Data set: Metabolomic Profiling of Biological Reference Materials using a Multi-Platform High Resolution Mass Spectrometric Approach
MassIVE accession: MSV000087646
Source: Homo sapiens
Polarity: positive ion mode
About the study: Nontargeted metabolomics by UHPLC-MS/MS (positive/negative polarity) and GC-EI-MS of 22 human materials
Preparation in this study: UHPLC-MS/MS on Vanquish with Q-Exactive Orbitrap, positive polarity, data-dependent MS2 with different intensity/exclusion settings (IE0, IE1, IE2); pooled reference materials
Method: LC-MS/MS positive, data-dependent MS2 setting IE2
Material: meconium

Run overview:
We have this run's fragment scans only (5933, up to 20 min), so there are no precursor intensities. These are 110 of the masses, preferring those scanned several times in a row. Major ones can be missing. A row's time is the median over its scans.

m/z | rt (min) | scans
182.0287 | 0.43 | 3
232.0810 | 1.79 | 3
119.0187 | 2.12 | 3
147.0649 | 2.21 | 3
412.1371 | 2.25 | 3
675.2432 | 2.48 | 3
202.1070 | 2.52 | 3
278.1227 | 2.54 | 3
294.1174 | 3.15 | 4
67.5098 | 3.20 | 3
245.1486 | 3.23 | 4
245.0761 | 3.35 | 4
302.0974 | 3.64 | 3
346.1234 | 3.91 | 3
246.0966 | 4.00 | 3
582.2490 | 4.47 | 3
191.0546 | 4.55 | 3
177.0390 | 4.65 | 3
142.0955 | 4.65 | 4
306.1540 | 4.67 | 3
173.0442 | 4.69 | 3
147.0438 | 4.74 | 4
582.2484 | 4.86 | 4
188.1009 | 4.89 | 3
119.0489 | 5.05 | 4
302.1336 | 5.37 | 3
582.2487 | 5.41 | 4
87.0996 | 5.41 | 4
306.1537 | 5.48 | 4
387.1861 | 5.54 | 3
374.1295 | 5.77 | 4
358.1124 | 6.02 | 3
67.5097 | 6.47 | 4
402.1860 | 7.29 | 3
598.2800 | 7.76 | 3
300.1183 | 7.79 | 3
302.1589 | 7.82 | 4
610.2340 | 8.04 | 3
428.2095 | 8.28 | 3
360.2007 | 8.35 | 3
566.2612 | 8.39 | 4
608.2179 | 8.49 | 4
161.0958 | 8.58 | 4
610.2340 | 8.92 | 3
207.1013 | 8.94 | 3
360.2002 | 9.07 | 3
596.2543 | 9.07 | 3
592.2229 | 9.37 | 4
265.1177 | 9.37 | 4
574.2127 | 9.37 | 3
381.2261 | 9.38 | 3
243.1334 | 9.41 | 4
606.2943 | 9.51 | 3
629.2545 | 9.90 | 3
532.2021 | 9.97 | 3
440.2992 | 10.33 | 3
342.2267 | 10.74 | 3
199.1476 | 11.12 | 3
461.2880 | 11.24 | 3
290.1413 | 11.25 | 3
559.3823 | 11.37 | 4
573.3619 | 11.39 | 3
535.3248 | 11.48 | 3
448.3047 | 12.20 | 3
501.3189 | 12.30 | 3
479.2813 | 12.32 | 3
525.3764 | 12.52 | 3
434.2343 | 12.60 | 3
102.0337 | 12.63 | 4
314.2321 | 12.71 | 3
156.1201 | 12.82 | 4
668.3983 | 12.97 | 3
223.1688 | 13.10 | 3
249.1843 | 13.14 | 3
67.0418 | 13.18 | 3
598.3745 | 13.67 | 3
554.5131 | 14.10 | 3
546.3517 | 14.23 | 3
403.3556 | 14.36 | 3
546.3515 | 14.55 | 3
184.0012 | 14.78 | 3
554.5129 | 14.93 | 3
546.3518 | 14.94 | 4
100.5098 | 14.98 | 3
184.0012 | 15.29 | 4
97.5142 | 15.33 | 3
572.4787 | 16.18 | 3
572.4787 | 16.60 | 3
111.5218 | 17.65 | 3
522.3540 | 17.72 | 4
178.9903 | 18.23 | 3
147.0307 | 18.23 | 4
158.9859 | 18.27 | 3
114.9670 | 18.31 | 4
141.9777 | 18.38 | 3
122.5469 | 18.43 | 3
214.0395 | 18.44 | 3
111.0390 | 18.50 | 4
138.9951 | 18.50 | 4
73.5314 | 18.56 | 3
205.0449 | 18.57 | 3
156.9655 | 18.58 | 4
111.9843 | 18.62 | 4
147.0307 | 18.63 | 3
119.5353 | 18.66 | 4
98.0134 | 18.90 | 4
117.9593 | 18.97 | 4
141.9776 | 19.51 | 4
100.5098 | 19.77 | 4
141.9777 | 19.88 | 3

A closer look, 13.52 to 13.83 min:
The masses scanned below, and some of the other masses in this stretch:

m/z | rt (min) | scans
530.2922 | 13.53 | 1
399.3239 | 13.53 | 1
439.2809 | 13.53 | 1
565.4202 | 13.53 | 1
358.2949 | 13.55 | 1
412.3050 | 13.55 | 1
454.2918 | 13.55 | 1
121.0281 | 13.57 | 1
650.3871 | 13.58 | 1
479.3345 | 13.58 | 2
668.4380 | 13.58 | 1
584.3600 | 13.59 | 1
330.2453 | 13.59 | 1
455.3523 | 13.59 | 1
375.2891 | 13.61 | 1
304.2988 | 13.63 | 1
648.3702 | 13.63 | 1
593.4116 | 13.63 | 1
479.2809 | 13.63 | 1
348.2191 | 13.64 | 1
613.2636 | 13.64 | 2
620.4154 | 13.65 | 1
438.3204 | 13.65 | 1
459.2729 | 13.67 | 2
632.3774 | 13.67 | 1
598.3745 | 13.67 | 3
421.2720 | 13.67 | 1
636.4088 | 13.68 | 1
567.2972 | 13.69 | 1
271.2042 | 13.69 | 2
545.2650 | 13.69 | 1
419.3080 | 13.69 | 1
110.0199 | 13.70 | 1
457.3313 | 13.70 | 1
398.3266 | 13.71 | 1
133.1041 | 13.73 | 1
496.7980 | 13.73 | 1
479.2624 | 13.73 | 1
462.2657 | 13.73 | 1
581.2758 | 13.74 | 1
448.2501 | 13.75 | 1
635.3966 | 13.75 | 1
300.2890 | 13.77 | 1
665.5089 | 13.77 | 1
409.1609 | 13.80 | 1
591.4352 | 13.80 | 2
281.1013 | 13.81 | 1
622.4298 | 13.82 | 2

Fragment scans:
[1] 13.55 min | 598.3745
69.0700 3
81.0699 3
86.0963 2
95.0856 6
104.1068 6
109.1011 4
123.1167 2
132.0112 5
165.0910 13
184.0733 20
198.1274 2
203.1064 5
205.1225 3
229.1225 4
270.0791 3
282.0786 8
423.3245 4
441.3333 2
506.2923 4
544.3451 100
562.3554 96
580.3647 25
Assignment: Losses from the precursor: H2O to 580.3647, 2 H2O to 562.3554. By mass alone: 165.0910 C10H13O2+, 104.1068 C5H14NO+, 95.0856 C7H11+.

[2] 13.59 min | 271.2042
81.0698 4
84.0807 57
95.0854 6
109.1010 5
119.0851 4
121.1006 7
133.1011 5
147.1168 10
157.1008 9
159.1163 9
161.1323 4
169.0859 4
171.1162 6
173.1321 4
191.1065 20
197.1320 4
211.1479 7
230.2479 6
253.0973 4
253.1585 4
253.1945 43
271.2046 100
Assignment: Losses from the precursor: H2O to 253.1945. By mass alone: 173.1321 C13H17+, 171.1162 C13H15+, 161.1323 C12H17+, 159.1163 C12H15+, 157.1008 C12H13+, 147.1168 C11H15+, 133.1011 C10H13+, 121.1006 C9H13+, 119.0851 C9H11+, 109.1010 C8H13+, 95.0854 C7H11+, 81.0698 C6H9+.

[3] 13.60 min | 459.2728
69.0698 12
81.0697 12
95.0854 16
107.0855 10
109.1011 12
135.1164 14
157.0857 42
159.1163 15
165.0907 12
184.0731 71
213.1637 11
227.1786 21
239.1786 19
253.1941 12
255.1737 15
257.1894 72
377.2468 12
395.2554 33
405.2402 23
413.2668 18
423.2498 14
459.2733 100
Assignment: Losses from the precursor: CH2O2 to 413.2668, 3 H2O to 405.2402. By mass alone: 159.1163 C12H15+, 157.0857 C8H13O3+, 135.1164 C10H15+, 109.1011 C8H13+, 107.0855 C8H11+, 95.0854 C7H11+, 81.0697 C6H9+, 69.0698 C5H9+.

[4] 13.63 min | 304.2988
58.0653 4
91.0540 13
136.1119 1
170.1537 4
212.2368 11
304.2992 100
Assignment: Ion formula C21H38N+; adduct and structure open. Confidence 1.00. Class: Benzene and substituted derivatives.
Peak formulas, by exact mass:
  m/z 304.2992 precursor
  m/z 212.2368 C14H30N+ (loss of C7H8)
  m/z 136.1119 C9H14N+ (loss of C12H24)
  m/z 91.0540 C7H7+
  m/z 58.0653 C3H8N+

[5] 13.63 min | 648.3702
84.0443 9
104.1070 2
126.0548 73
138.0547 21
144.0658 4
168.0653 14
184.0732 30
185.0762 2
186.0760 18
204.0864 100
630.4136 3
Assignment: By mass alone: 168.0653 C8H10NO3+, 138.0547 C7H8NO2+, 126.0548 C6H8NO2+, 84.0443 C4H6NO+. Formula candidates: C33H55NNaO10+ 0.36.

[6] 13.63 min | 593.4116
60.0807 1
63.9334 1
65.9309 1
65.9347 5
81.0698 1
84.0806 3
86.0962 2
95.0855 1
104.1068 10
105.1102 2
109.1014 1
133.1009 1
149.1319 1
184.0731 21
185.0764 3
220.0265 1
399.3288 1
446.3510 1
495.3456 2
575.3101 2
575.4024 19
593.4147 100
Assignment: Losses from the precursor: H2O to 575.4024. By mass alone: 104.1068 C5H14NO+, 86.0962 C5H12N+, 84.0806 C5H10N+. Commonly read as 104.1068 (choline), though other structures fit. Formula candidates: C31H58N2NaO7+ 0.12.

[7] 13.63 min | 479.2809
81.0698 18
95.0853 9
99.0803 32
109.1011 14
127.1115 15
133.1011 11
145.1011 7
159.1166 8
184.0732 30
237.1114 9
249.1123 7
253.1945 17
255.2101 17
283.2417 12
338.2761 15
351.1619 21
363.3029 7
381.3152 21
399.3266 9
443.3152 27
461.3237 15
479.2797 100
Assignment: By mass alone: 159.1166 C12H15+, 145.1011 C11H13+, 133.1011 C10H13+, 127.1115 C8H15O+, 109.1011 C8H13+, 99.0803 C6H11O+, 95.0853 C7H11+, 81.0698 C6H9+.

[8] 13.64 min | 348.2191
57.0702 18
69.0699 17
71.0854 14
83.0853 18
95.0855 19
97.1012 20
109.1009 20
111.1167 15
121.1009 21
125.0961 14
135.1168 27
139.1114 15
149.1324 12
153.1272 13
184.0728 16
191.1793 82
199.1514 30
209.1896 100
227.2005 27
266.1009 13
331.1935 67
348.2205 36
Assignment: Ion formula C17H34NO4S+; adduct and structure open. Confidence 0.99.
Peak formulas, by exact mass:
  m/z 348.2205 precursor
  m/z 331.1935 C17H31O4S+ (loss of NH3)
  m/z 227.2005 C14H27O2+ (loss of C3H7NO2S)
  m/z 209.1896 C14H25O+ (loss of C3H9NO3S)
  m/z 199.1514 C12H23S+ (loss of C5H11NO4)
  m/z 191.1793 C14H23+
  m/z 153.1272 C10H17O+ (loss of C7H17NO3S)
  m/z 149.1324 C11H17+
  m/z 139.1114 C9H15O+
  m/z 135.1168 C10H15+
  m/z 125.0961 C8H13O+
  m/z 121.1009 C9H13+
  m/z 111.1167 C8H15+
  m/z 109.1009 C8H13+
  m/z 97.1012 C7H13+
  m/z 95.0855 C7H11+
  m/z 83.0853 C6H11+
  m/z 71.0854 C5H11+
  m/z 69.0699 C5H9+
  m/z 57.0702 C4H9+

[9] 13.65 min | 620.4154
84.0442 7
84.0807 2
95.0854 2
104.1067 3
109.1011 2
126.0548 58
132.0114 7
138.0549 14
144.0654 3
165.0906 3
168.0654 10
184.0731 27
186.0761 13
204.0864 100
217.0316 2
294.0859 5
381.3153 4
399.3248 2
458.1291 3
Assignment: Best ion formula, uncertain: C35H58NO8+. Confidence 0.66.
Peak formulas, by exact mass:
  m/z 381.3153 C27H41O+
  m/z 204.0864 C8H14NO5+
  m/z 186.0761 C8H12NO4+
  m/z 168.0654 C8H10NO3+
  m/z 138.0549 C7H8NO2+
  m/z 126.0548 C6H8NO2+
  m/z 84.0442 C4H6NO+

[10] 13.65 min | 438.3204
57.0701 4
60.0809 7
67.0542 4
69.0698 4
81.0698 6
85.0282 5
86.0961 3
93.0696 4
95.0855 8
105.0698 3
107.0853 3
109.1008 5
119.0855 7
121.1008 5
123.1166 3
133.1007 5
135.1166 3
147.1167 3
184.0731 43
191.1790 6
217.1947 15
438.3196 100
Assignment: By mass alone: 147.1167 C11H15+, 135.1166 C10H15+, 133.1007 C10H13+, 123.1166 C9H15+, 121.1008 C9H13+, 119.0855 C9H11+, 109.1008 C8H13+, 107.0853 C8H11+, 105.0698 C8H9+, 95.0855 C7H11+, 93.0696 C7H9+, 86.0961 C5H12N+, 85.0282 C4H5O2+, 81.0698 C6H9+, 69.0698 C5H9+, 67.0542 C5H7+, 60.0809 C3H10N+, 57.0701 C4H9+.

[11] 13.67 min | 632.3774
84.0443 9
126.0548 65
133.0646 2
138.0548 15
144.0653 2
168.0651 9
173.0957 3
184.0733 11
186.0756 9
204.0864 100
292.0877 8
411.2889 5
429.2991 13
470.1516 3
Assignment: Best ion formula, uncertain: C35H54NO9+. Confidence 0.81.
Peak formulas, by exact mass:
  m/z 429.2991 C27H41O4+
  m/z 411.2889 C27H39O3+
  m/z 204.0864 C8H14NO5+
  m/z 186.0756 C8H12NO4+
  m/z 168.0651 C8H10NO3+
  m/z 138.0548 C7H8NO2+
  m/z 126.0548 C6H8NO2+
  m/z 84.0443 C4H6NO+

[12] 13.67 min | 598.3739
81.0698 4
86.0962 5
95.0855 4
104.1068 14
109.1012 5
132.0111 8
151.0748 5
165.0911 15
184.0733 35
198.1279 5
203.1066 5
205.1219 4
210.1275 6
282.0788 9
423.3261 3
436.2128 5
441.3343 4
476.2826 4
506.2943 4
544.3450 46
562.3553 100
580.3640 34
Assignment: Losses from the precursor: H2O to 580.3640. By mass alone: 165.0911 C10H13O2+, 109.1012 C8H13+, 104.1068 C5H14NO+.

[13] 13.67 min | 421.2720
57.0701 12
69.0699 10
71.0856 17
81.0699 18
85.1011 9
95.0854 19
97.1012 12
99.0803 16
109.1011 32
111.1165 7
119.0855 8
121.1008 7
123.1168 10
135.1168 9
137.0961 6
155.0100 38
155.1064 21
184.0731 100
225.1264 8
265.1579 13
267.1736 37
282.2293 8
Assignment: By mass alone: 155.1064 C9H15O2+, 137.0961 C9H13O+, 135.1168 C10H15+, 123.1168 C9H15+, 121.1008 C9H13+, 119.0855 C9H11+, 111.1165 C8H15+, 109.1011 C8H13+, 99.0803 C6H11O+, 97.1012 C7H13+, 95.0854 C7H11+, 85.1011 C6H13+, 81.0699 C6H9+, 71.0856 C5H11+, 69.0699 C5H9+, 57.0701 C4H9+.

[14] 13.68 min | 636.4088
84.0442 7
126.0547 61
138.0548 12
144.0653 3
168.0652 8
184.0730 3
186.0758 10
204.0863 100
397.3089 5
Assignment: Best ion formula, uncertain: C35H58NO9+. This ion alone may not settle the call. Confidence 0.65.
Peak formulas, by exact mass:
  m/z 397.3089 C27H41O2+
  m/z 204.0863 C8H14NO5+
  m/z 186.0758 C8H12NO4+
  m/z 168.0652 C8H10NO3+
  m/z 138.0548 C7H8NO2+
  m/z 126.0547 C6H8NO2+
  m/z 84.0442 C4H6NO+

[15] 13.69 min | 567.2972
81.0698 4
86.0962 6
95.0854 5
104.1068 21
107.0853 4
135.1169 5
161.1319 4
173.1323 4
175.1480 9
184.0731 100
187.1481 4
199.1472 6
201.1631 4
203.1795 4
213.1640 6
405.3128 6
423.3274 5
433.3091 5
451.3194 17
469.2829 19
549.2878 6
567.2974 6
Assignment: By mass alone: 135.1169 C10H15+, 104.1068 C5H14NO+, 95.0854 C7H11+, 86.0962 C5H12N+. Commonly read as 104.1068 (choline), though other structures fit. Formula candidates: C33H44ClN2O4+ 0.09.

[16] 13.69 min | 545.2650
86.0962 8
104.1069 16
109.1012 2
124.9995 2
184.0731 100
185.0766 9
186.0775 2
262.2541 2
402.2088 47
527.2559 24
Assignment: Losses from the precursor: H2O to 527.2559. By mass alone: 104.1069 C5H14NO+, 86.0962 C5H12N+. Commonly read as 104.1069 (choline), though other structures fit.

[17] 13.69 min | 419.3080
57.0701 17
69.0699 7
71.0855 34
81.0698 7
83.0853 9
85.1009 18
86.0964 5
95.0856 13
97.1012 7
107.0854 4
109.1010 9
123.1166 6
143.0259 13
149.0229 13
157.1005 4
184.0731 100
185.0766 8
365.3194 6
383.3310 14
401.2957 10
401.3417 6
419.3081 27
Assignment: Losses from the precursor: HCl to 383.3310. By mass alone: 123.1166 C9H15+, 109.1010 C8H13+, 97.1012 C7H13+, 95.0856 C7H11+, 86.0964 C5H12N+, 85.1009 C6H13+, 83.0853 C6H11+, 81.0698 C6H9+, 71.0855 C5H11+, 69.0699 C5H9+, 57.0701 C4H9+.

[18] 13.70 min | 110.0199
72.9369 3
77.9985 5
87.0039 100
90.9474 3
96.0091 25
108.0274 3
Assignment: Reads as inorganic or metal-containing ion. Confidence 0.92.

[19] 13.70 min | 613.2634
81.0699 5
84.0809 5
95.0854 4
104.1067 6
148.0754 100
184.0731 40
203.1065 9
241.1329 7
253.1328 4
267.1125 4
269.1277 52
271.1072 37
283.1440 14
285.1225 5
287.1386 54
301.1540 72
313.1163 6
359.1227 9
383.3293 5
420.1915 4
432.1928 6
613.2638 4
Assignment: By mass alone: 104.1067 C5H14NO+, 84.0809 C5H10N+, 81.0699 C6H9+. Formula candidates: C27H42N4O10P+ 0.10.

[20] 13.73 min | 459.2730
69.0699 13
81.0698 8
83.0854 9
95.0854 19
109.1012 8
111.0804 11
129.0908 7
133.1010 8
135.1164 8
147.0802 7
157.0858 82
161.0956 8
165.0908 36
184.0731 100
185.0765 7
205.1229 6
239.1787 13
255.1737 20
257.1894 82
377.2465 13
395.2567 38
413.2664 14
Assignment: Level 4: C27H39O6+.
Peak formulas, by exact mass:
  m/z 395.2567 C26H35O3+ (loss of CH2O2 + H2O)
  m/z 377.2465 C26H33O2+
  m/z 257.1894 C18H25O+
  m/z 255.1737 C18H23O+
  m/z 239.1787 C18H23+
  m/z 205.1229 C13H17O2+
  m/z 165.0908 C10H13O2+
  m/z 161.0956 C11H13O+
  m/z 157.0858 C8H13O3+
  m/z 147.0802 C10H11O+
  m/z 135.1164 C10H15+
  m/z 133.1010 C10H13+
  m/z 129.0908 C7H13O2+
  m/z 111.0804 C7H11O+
  m/z 109.1012 C8H13+
  m/z 95.0854 C7H11+
  m/z 83.0854 C6H11+
  m/z 81.0698 C6H9+
  m/z 69.0699 C5H9+

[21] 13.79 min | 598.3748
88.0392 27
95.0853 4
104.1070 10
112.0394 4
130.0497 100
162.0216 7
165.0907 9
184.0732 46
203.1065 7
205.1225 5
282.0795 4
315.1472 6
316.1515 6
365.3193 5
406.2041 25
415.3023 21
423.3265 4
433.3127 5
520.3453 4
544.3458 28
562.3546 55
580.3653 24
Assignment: Losses from the precursor: H2O to 580.3653, 2 H2O to 562.3546. By mass alone: 130.0497 C5H8NO3+, 104.1070 C5H14NO+, 88.0392 C3H6NO2+. Formula candidates: C32H56NO7S+ 0.21.

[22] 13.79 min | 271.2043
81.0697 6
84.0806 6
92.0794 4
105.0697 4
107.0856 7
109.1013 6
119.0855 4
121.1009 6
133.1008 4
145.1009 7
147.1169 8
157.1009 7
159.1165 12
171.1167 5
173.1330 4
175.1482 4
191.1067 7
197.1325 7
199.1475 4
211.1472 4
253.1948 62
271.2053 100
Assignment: Ion formula C19H27O+; adduct and structure open. Confidence 1.00. Class: Steroids and steroid derivatives.
Peak formulas, by exact mass:
  m/z 271.2053 precursor
  m/z 253.1948 C19H25+ (loss of H2O)
  m/z 211.1472 C16H19+ (loss of C3H8O)
  m/z 199.1475 C15H19+ (loss of C4H8O)
  m/z 197.1325 C15H17+ (loss of C4H10O)
  m/z 175.1482 C13H19+ (loss of C6H8O)
  m/z 173.1330 C13H17+ (loss of C6H10O)
  m/z 171.1167 C13H15+ (loss of C6H12O)
  m/z 159.1165 C12H15+ (loss of C7H12O)
  m/z 157.1009 C12H13+ (loss of C7H14O)
  m/z 147.1169 C11H15+ (loss of C8H12O)
  m/z 145.1009 C11H13+ (loss of C8H14O)
  m/z 133.1008 C10H13+ (loss of C9H14O)
  m/z 121.1009 C9H13+ (loss of C10H14O)
  m/z 119.0855 C9H11+ (loss of C10H16O)
  m/z 109.1013 C8H13+ (loss of C11H14O)
  m/z 107.0856 C8H11+ (loss of C11H16O)
  m/z 105.0697 C8H9+ (loss of C11H18O)
  m/z 81.0697 C6H9+ (loss of C13H18O)

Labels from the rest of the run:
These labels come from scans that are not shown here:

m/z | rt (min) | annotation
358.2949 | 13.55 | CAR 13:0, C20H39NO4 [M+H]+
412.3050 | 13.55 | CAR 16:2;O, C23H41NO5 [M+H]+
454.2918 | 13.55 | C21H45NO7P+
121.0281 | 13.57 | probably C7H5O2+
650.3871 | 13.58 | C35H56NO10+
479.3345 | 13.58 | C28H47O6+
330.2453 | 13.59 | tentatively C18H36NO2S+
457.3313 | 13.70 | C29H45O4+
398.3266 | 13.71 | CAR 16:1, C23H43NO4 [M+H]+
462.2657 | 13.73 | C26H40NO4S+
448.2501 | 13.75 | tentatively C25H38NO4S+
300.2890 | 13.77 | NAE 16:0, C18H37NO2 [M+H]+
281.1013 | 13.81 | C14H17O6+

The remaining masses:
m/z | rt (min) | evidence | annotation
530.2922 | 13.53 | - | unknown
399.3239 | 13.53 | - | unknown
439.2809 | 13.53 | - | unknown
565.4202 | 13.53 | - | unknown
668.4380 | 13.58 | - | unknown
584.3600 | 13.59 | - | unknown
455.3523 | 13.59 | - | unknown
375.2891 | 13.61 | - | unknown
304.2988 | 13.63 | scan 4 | C21H38N+
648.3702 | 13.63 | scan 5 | unknown
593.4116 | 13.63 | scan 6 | unknown
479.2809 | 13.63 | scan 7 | unknown
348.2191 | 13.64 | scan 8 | C17H34NO4S+
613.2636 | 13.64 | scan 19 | unknown
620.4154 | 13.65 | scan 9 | tentatively C35H58NO8+
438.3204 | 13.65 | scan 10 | unknown
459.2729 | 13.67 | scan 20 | C27H39O6+
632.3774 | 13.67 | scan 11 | tentatively C35H54NO9+
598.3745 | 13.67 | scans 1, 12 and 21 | unknown
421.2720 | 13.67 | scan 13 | unknown
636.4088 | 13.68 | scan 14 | tentatively C35H58NO9+
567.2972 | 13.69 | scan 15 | unknown
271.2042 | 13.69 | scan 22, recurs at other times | C19H27O+ (perhaps background, or a peak's tail)
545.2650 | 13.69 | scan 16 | unknown
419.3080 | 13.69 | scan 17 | unknown
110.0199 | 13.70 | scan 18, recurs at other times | probably an inorganic or metal-containing ion (perhaps background, or a peak's tail)
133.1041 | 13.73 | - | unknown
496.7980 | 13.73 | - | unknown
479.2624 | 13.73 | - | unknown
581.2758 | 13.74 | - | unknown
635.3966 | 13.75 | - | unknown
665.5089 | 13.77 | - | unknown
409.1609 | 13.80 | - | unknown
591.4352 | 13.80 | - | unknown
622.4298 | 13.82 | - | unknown